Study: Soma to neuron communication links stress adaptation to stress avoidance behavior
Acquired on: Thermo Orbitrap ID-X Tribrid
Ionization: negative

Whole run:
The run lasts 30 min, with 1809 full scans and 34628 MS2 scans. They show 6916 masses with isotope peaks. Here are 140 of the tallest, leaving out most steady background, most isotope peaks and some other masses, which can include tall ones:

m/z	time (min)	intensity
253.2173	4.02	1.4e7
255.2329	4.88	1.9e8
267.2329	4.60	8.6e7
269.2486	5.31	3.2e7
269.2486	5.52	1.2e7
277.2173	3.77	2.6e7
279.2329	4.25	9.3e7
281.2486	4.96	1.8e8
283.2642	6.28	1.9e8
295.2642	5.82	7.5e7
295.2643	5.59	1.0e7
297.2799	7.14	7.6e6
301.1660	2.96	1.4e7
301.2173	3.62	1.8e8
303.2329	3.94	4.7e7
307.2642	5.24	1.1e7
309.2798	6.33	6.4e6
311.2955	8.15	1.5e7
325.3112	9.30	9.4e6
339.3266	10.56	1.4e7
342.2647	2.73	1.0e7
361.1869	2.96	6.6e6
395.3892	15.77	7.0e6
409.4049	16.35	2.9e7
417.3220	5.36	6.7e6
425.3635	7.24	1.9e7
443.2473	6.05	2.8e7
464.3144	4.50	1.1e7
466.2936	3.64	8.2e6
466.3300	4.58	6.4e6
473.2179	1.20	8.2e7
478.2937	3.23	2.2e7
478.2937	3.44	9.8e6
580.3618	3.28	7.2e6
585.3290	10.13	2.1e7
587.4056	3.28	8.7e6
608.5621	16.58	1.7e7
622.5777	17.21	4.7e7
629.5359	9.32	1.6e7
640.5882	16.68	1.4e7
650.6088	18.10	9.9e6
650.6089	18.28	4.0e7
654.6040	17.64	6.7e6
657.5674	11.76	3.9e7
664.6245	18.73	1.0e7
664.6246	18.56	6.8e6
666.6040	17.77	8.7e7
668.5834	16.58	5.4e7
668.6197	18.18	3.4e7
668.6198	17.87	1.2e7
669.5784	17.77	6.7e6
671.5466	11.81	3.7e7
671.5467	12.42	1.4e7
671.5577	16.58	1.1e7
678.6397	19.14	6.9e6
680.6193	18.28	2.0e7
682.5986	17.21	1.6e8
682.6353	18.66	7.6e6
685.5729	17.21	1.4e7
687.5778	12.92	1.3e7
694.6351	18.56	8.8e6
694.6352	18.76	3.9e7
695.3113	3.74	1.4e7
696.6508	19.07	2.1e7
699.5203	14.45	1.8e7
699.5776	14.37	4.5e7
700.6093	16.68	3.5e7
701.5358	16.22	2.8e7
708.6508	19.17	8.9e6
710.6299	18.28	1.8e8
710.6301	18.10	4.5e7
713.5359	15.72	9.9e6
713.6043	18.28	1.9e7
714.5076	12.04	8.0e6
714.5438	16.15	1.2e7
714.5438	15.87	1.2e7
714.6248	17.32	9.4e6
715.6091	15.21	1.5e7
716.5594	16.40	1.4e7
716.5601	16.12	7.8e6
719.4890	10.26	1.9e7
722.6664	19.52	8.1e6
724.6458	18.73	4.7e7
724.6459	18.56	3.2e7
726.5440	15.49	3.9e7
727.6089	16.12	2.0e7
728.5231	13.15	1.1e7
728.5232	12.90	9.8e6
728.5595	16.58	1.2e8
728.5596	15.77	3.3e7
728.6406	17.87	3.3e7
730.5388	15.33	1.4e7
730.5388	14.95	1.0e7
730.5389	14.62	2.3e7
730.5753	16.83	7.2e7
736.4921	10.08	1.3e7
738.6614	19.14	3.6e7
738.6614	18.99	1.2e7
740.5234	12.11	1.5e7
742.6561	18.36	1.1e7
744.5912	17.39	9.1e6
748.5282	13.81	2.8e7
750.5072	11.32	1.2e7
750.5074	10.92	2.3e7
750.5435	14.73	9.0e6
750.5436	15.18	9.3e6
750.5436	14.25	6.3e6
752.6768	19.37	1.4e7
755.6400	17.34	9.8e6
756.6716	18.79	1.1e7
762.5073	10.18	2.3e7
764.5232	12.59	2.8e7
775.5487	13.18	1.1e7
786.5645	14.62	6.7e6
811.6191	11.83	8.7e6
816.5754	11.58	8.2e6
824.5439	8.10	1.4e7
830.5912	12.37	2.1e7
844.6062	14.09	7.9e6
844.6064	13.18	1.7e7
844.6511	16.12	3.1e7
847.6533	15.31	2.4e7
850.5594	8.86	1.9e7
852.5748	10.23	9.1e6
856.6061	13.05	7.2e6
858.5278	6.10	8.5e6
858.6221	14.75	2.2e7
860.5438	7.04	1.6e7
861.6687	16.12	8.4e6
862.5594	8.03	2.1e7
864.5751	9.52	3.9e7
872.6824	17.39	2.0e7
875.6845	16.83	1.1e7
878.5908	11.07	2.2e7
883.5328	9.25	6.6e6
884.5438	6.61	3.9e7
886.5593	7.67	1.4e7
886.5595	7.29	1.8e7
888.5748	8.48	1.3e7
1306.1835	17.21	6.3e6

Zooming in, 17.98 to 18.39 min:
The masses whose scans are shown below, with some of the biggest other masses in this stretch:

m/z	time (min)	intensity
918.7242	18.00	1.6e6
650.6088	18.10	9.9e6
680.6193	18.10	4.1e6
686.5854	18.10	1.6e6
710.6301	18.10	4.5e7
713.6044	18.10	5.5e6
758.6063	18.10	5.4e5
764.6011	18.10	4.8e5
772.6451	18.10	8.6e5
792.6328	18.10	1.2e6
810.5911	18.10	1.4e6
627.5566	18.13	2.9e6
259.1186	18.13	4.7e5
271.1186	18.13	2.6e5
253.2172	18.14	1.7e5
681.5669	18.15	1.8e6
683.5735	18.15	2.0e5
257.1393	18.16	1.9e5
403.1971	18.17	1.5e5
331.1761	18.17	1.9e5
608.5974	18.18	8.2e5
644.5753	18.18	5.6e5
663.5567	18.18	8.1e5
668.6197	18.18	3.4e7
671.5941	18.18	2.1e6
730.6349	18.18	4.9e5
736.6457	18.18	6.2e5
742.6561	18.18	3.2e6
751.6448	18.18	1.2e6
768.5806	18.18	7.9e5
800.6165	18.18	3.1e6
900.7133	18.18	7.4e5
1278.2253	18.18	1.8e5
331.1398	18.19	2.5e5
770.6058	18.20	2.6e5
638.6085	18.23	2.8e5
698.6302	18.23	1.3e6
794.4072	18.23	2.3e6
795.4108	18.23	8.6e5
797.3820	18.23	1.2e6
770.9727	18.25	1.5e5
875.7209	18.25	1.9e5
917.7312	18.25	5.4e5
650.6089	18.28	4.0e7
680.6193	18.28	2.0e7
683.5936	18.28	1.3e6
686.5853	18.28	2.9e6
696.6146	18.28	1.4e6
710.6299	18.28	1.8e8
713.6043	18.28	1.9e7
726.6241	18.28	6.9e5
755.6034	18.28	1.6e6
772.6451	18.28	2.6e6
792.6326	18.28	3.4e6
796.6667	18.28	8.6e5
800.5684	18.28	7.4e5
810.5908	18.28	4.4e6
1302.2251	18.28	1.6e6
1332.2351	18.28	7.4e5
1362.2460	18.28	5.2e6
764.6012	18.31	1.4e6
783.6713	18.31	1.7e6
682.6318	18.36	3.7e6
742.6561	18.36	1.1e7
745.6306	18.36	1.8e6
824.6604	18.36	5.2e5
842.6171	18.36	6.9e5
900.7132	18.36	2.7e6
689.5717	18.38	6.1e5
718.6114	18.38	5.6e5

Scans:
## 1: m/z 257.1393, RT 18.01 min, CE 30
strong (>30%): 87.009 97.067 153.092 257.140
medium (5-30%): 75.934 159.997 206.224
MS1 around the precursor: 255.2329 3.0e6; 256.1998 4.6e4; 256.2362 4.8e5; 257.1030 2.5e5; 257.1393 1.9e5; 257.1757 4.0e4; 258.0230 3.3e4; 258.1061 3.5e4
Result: The ion is C13H21O5-. Confidence 0.97.
Fragment ions:
87.009 C3H3O3-
97.067 C6H9O-
153.092 C9H13O2-
257.140 C13H21O5- precursor

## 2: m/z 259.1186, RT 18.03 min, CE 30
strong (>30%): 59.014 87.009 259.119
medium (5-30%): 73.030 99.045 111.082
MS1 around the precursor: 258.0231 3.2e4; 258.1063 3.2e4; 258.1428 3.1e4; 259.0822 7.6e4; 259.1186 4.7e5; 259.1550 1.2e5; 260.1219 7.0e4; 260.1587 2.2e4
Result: The ion is C12H19O6-. Confidence 0.99.
Fragment ions:
59.014 C2H3O2-
73.030 C3H5O2-
87.009 C3H3O3-
99.045 C5H7O2-
111.082 C7H11O-
259.119 C12H19O6- precursor

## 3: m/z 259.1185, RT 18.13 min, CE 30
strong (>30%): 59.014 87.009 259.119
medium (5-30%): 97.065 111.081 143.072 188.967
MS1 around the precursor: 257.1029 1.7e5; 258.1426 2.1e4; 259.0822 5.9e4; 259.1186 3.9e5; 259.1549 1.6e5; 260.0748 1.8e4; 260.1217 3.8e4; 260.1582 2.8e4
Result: The ion is C12H19O6-. Confidence 1.00.
Fragment ions:
59.014 C2H3O2-
87.009 C3H3O3-
97.065 C6H9O-
111.081 C7H11O-
143.072 C7H11O3-
259.119 C12H19O6- precursor

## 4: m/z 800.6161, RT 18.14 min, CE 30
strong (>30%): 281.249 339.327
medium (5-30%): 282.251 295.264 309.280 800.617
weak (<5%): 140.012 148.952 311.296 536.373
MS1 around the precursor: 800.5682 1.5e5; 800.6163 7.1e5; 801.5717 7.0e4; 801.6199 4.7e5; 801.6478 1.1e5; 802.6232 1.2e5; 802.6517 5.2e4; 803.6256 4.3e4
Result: The fragments point to phosphatidylethanolamine: PE 18:1_22:0, C45H88NO8P, [M-H]-.
Fragment ions:
140.012 C2H7NO4P-
281.249 C18H33O2-
295.264 C19H35O2-
309.280 C20H37O2-
339.327 C22H43O2-
536.373 C27H55NO7P-
800.617 C45H87NO8P- precursor

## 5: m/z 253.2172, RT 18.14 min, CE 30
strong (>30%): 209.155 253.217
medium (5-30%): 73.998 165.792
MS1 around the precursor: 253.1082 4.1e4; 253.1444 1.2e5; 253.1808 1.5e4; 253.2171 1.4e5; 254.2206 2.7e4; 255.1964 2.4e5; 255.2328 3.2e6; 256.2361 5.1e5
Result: The ion is C16H29O2-. May be an in-source fragment. Confidence 0.99.
Fragment ions:
209.155 C13H21O2- (C3H8 lost)
253.217 C16H29O2- precursor

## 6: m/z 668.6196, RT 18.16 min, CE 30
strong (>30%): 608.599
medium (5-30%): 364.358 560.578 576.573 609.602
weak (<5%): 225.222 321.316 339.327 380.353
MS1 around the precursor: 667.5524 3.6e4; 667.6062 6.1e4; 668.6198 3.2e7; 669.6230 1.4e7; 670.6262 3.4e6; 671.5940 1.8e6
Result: The ion is C41H82NO5-. Confidence 1.00. Likely class: Sphingolipids.
Fragment ions:
321.316 C22H41O-
364.358 C24H46NO-
380.353 C24H46NO2-
560.578 C38H74NO-
576.573 C38H74NO2- (C3H8O3 lost)
608.599 C39H78NO3- (C2H4O2 lost)

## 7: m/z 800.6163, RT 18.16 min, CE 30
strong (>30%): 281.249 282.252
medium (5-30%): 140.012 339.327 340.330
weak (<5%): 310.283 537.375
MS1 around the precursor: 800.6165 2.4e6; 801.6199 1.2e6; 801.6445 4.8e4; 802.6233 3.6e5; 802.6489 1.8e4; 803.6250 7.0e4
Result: Level 3: PE 18:1_22:0 | C45H88NO8P | [M-H]-.
Fragment ions:
140.012 C2H7NO4P-
281.249 C18H33O2-
339.327 C22H43O2-

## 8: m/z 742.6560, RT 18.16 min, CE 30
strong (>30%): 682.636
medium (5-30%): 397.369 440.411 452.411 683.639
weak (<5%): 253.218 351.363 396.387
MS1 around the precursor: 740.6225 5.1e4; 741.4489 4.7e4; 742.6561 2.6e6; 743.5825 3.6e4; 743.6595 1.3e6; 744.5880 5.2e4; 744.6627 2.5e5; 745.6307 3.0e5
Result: Lipid Cer 42:0;O4 (C42H85NO5, [M+CH3COO]-); chains and positions are not fixed. Confidence 0.99.
Fragment ions:
397.369 C25H49O3-
440.411 C27H54NO3-
452.411 C28H54NO3-
682.636 C42H84NO5- (C2H4O2 lost)

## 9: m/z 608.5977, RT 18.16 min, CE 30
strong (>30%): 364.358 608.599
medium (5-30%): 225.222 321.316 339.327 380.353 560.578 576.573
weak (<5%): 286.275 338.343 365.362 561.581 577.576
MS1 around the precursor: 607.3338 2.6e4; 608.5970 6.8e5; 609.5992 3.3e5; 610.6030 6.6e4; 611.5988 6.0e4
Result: Comes out with scan 6, and the two masses fit one molecule, C39H79NO3, as [M+CH3COO]- there and [M-H]- here. The ion is then C39H78NO3-.
Fragment ions:
225.222 C15H29O-
286.275 C17H36NO2-
321.316 C22H41O-
338.343 C22H44NO-
339.327 C22H43O2-
364.358 C24H46NO-
380.353 C24H46NO2-
560.578 C38H74NO- (CH4O2 lost)
576.573 C38H74NO2- (CH4O lost)
608.599 C39H78NO3- precursor

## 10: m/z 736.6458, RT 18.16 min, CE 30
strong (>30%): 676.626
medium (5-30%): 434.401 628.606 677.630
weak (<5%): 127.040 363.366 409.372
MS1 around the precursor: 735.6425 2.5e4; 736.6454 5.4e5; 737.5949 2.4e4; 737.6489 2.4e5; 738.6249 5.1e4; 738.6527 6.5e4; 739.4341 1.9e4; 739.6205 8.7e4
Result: Likely formula C43H83NO4 ([M+CH3COO]-, ion C45H86NO6-). Confidence 0.97. Likely class: Fatty Acyls.
Fragment ions:
434.401 C28H52NO2-
628.606 C42H78NO2-
676.626 C43H82NO4- (C2H4O2 lost)

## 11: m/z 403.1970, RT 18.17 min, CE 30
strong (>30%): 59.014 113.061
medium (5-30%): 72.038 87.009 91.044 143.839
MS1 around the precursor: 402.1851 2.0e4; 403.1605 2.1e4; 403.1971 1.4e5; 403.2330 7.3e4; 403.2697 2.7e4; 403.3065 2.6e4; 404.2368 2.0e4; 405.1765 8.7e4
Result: The ion is C19H31O9-. Confidence 0.96.
Fragment ions:
59.014 C2H3O2-
87.009 C3H3O3-
113.061 C6H9O2-

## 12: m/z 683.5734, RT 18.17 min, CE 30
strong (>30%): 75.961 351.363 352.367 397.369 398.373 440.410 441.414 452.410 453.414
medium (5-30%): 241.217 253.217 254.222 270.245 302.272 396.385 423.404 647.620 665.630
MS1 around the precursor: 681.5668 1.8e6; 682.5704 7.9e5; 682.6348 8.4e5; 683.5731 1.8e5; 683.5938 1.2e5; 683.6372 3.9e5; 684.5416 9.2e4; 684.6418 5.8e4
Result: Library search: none. No confident formula. The spectrum may be mixed.

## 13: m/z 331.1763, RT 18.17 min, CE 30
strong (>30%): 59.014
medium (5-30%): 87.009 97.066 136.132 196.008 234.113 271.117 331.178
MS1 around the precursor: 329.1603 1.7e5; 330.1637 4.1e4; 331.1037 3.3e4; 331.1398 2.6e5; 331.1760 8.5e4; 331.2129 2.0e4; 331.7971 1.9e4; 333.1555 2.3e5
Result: The ion is C16H27O7-. Confidence 0.98.
Fragment ions:
59.014 C2H3O2-
87.009 C3H3O3-
97.066 C6H9O-
331.178 C16H27O7- precursor

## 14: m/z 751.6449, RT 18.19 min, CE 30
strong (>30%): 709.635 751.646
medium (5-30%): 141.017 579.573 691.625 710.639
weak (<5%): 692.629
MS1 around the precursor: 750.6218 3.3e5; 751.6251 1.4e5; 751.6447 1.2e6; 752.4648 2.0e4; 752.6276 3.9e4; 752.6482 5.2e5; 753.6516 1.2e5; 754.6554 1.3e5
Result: The ion is C46H87O7-. Confidence 0.96.
Fragment ions:
579.573 C38H75O3-
691.625 C44H83O5- (C2H4O2 lost)
709.635 C44H85O6- (C2H2O lost)
751.646 C46H87O7- precursor

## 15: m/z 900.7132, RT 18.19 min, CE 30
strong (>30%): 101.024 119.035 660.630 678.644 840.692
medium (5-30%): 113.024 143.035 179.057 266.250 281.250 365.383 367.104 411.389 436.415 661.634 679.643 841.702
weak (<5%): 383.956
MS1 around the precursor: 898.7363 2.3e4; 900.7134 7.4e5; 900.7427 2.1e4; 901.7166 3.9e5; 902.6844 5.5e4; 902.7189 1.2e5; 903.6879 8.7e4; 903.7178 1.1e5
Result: Likely formula C49H95NO9 ([M+CH3COO]-, ion C51H98NO11-). Confidence 0.99. Likely class: Sphingolipids.
Fragment ions:
101.024 C4H5O3-
113.024 C5H5O3-
119.035 C4H7O4-
143.035 C6H7O4-
179.057 C6H11O6-
660.630 C43H82NO3-
840.692 C49H94NO9- (C2H4O2 lost)

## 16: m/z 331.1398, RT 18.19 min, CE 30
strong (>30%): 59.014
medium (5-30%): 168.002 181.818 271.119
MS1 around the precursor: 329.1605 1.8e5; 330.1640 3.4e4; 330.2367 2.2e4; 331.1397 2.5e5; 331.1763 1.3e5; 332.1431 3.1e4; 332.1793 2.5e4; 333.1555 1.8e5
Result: The ion is C15H23O8-. Confidence 0.91.
Fragment ions:
59.014 C2H3O2-
271.119 C13H19O6- (C2H4O2 lost)

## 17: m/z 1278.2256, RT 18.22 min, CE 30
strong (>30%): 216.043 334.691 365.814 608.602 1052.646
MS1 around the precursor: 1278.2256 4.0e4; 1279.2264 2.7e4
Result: Best ion formula, uncertain: C80H161N2O8-. Another ion of the same compound would help confirm this. Some main peaks are unassigned, so the spectrum may be mixed.

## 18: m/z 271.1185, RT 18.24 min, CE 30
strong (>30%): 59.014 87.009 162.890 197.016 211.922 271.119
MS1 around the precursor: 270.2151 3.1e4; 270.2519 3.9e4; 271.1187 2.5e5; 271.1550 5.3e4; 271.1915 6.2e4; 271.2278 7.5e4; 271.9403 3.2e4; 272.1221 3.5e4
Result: The ion is C13H19O6-. Confidence 0.94.
Fragment ions:
59.014 C2H3O2-
87.009 C3H3O3-
271.119 C13H19O6- precursor

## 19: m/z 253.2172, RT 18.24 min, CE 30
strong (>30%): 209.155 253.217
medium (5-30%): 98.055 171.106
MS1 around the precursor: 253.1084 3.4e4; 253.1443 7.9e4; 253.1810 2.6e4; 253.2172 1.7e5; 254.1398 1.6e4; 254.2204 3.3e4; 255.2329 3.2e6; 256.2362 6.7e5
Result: The ion is C16H29O2-. May be an in-source fragment. Confidence 1.00.
Fragment ions:
209.155 C13H21O2- (C3H8 lost)
253.217 C16H29O2- precursor

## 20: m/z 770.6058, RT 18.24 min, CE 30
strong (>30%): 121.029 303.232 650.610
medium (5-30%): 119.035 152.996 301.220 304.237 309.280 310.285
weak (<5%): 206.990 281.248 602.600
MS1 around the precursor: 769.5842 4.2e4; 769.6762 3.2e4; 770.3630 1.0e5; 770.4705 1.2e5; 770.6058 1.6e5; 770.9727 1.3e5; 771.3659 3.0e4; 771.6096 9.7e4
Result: Likely the lipid PC O-36:2 (C44H86NO7P, [M-H]-). Confidence 0.76. The spectrum may be mixed.
Fragment ions:
119.035 C4H7O4-
121.029 C7H5O2-
152.996 C3H6O5P-
281.248 C18H33O2-
309.280 C20H37O2-
650.610 C41H80NO4-

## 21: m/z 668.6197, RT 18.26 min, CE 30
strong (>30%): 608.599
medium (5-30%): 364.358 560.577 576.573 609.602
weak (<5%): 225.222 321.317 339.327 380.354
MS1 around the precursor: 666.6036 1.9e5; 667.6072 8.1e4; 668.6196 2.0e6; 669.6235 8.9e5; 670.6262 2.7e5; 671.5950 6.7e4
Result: Lipid Cer 39:0;O2 (C39H79NO3, [M+CH3COO]-); chains and positions are not fixed. Confidence 0.97.
Fragment ions:
321.317 C22H41O-
364.358 C24H46NO-
380.354 C24H46NO2-
560.577 C38H74NO-
576.573 C38H74NO2- (C3H8O3 lost)
608.599 C39H78NO3- (C2H4O2 lost)

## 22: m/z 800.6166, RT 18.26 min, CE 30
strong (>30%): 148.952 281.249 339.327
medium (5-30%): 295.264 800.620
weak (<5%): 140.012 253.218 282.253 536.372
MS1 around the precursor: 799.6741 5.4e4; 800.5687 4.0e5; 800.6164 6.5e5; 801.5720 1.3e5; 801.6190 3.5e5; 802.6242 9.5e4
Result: The fragments point to phosphatidylethanolamine: PE 18:1_22:0, C45H88NO8P, [M-H]-. Chain lengths come from the fragments; sn-positions and double-bond positions are open.
Fragment ions:
148.952 C2NO5P-•
281.249 C18H33O2-
295.264 C19H35O2-
339.327 C22H43O2-
800.620 C45H87NO8P- precursor

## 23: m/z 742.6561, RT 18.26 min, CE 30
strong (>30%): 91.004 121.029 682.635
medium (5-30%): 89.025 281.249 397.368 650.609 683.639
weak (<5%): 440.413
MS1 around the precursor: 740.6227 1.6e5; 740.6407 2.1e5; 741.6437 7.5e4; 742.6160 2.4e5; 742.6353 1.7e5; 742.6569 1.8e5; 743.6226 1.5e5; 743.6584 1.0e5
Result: Lipid Cer 42:0;O4 (C42H85NO5, [M+CH3COO]-); chains and positions are not fixed. Confidence 0.95.
Fragment ions:
89.025 C3H5O3-
91.004 C2H3O4-
121.029 C7H5O2-
281.249 C18H33O2-
397.368 C25H49O3-
650.609 C41H80NO4- (C3H8O3 lost)
682.635 C42H84NO5- (C2H4O2 lost)

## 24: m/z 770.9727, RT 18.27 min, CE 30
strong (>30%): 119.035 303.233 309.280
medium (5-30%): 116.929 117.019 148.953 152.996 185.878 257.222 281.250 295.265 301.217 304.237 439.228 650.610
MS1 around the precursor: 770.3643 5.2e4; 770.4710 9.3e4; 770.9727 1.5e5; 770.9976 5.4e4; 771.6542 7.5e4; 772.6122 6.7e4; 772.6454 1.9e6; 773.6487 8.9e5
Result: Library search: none. No confident formula. The spectrum may be mixed.

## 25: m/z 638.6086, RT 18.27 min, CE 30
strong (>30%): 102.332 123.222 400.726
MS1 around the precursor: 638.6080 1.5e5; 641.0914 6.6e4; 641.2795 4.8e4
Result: The ion is C40H80NO4-. This scan alone may not settle the call. Some main peaks are unassigned, so the spectrum may be mixed.

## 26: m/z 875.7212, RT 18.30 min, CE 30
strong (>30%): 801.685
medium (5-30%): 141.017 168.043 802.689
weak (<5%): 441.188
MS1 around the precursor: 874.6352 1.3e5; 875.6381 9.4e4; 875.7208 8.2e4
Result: Best ion formula, uncertain: C49H100N2O8P-. Another ion of the same compound would help confirm this. Confidence 0.58. The spectrum may be mixed.
Fragment ions:
168.043 C4H11NO4P-
801.685 C46H94N2O6P- (C3H6O2 lost)

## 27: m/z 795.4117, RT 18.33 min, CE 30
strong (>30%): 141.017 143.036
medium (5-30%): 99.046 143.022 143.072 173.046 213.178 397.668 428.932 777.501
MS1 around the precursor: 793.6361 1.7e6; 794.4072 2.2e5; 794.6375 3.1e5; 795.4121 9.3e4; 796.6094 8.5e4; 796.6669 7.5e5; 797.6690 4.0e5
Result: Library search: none. No confident formula. The spectrum may be mixed.

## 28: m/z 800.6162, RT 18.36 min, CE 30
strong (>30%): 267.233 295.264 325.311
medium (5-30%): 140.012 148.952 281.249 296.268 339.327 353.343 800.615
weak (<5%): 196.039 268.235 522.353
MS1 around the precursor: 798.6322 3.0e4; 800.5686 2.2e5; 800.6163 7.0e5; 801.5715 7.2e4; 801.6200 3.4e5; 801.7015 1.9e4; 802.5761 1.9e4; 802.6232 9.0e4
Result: PE 40:1, C45H88NO8P, [M-H]-; phosphatidylethanolamine by its class-specific fragments.
Fragment ions:
140.012 C2H7NO4P-
148.952 C2NO5P-•
267.233 C17H31O2-
281.249 C18H33O2-
295.264 C19H35O2-
325.311 C21H41O2-
339.327 C22H43O2-
353.343 C23H45O2-
800.615 C45H87NO8P- precursor

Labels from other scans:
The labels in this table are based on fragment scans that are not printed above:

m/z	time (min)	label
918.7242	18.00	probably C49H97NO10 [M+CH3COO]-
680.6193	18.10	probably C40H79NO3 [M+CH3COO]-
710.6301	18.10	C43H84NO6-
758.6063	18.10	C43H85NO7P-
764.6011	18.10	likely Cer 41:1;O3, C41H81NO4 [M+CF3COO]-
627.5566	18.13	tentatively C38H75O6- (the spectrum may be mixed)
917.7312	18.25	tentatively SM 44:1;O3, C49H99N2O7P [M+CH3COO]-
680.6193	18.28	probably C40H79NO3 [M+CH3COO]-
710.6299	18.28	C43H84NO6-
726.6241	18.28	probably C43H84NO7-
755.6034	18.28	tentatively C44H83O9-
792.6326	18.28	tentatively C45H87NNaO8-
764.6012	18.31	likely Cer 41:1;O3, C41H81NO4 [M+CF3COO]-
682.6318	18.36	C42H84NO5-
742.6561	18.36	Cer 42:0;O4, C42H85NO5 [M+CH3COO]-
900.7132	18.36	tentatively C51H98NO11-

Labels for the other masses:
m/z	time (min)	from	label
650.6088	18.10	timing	probably [M-H]- of the molecule that gives 764.6011 (likely Cer 41:1;O3)
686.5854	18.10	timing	probably [M+Cl]- of the molecule that gives 764.6011 (likely Cer 41:1;O3)
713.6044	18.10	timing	probably [M+NO3]- of the molecule that gives 764.6011 (likely Cer 41:1;O3)
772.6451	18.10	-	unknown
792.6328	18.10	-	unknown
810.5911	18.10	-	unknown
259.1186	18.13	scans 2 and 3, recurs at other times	C12H19O6- (perhaps background, or a peak's tail)
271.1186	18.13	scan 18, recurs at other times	C13H19O6- (perhaps background, or a peak's tail)
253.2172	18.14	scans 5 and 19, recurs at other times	C16H29O2- (perhaps background, or a peak's tail)
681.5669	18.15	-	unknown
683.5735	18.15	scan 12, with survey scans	probably an isotope peak of 681.5669
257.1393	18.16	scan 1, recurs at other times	C13H21O5- (perhaps background, or a peak's tail)
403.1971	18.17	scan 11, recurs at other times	C19H31O9- (perhaps background, or a peak's tail)
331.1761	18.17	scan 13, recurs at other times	C16H27O7- (perhaps background, or a peak's tail)
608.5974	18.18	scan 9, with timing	probably [M-H]- of the molecule that gives 668.6197 (Cer 39:0;O2)
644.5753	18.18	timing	probably [M+Cl]- of the molecule that gives 668.6197 (Cer 39:0;O2)
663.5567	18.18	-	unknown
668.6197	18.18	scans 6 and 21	Cer 39:0;O2, C39H79NO3 [M+CH3COO]-
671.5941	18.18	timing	probably [M+NO3]- of the molecule that gives 668.6197 (Cer 39:0;O2)
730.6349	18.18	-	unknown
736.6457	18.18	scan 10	probably C43H83NO4 [M+CH3COO]-
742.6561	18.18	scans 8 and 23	Cer 42:0;O4, C42H85NO5 [M+CH3COO]-
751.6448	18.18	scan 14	C46H87O7-
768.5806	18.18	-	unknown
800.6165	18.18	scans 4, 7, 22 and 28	PE 18:1_22:0, C45H88NO8P [M-H]-
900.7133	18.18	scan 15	probably C49H95NO9 [M+CH3COO]-
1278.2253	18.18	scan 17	tentatively C80H161N2O8- (the spectrum may be mixed)
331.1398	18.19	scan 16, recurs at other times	C15H23O8- (perhaps background, or a peak's tail)
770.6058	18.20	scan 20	likely PC O-36:2, C44H86NO7P [M-H]- (the spectrum may be mixed)
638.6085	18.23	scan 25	probably C40H80NO4- (the spectrum may be mixed)
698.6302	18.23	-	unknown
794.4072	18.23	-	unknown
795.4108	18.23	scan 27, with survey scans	probably an isotope peak of 794.4072
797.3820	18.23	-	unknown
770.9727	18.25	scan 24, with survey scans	probably an isotope peak of 770.4705
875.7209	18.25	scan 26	tentatively C49H100N2O8P- (the spectrum may be mixed)
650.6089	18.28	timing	probably [M-H]- of the molecule that gives 764.6012 (likely Cer 41:1;O3)
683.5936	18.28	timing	probably [M+NO3]- of the molecule that gives 680.6193 (C40H79NO3)
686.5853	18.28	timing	probably [M+Cl]- of the molecule that gives 764.6012 (likely Cer 41:1;O3)
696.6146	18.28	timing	probably [M+HCOO]- of the molecule that gives 764.6012 (likely Cer 41:1;O3)
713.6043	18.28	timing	probably [M+NO3]- of the molecule that gives 764.6012 (likely Cer 41:1;O3)
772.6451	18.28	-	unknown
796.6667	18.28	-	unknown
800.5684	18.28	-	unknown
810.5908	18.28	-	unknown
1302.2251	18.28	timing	probably [2M-H]- of the molecule that gives 764.6012 (likely Cer 41:1;O3)
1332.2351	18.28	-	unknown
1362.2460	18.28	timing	probably [2M-H]- of the molecule that gives 726.6241 (C42H83NO5)
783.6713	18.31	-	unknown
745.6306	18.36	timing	probably [M+NO3]- of the molecule that gives 742.6561 (Cer 42:0;O4)
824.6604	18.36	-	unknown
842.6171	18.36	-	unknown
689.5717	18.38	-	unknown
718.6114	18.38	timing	probably [M+Cl]- of the molecule that gives 742.6561 (Cer 42:0;O4)

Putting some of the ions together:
- At 18.10 min, 4 masses probably come from one molecule, likely Cer 41:1;O3 (C41H81NO4): 764.6011 [M+CF3COO]-, 650.6088 [M-H]-, 686.5854 [M+Cl]- and 713.6044 [M+NO3]-.
- At 18.18 min, 4 masses probably come from one molecule, Cer 39:0;O2 (C39H79NO3): 668.6197 [M+CH3COO]-, 608.5974 [M-H]-, 644.5753 [M+Cl]- and 671.5941 [M+NO3]-.
- At 18.28 min, 2 masses probably come from one molecule, C40H79NO3: 680.6193 [M+CH3COO]- and 683.5936 [M+NO3]-.
- At 18.28 min, 2 masses probably come from one molecule, C42H83NO5: 726.6241 [M+HCOO]- and 1362.2460 [2M-H]-.
- At 18.31 min, 6 masses probably come from one molecule, likely Cer 41:1;O3 (C41H81NO4): 764.6012 [M+CF3COO]-, 650.6089 [M-H]-, 696.6146 [M+HCOO]-, 686.5853 [M+Cl]-, 713.6043 [M+NO3]- and 1302.2251 [2M-H]-.
- At 18.36 min, 3 masses probably come from one molecule, Cer 42:0;O4 (C42H85NO5): 742.6561 [M+CH3COO]-, 718.6114 [M+Cl]- and 745.6306 [M+NO3]-.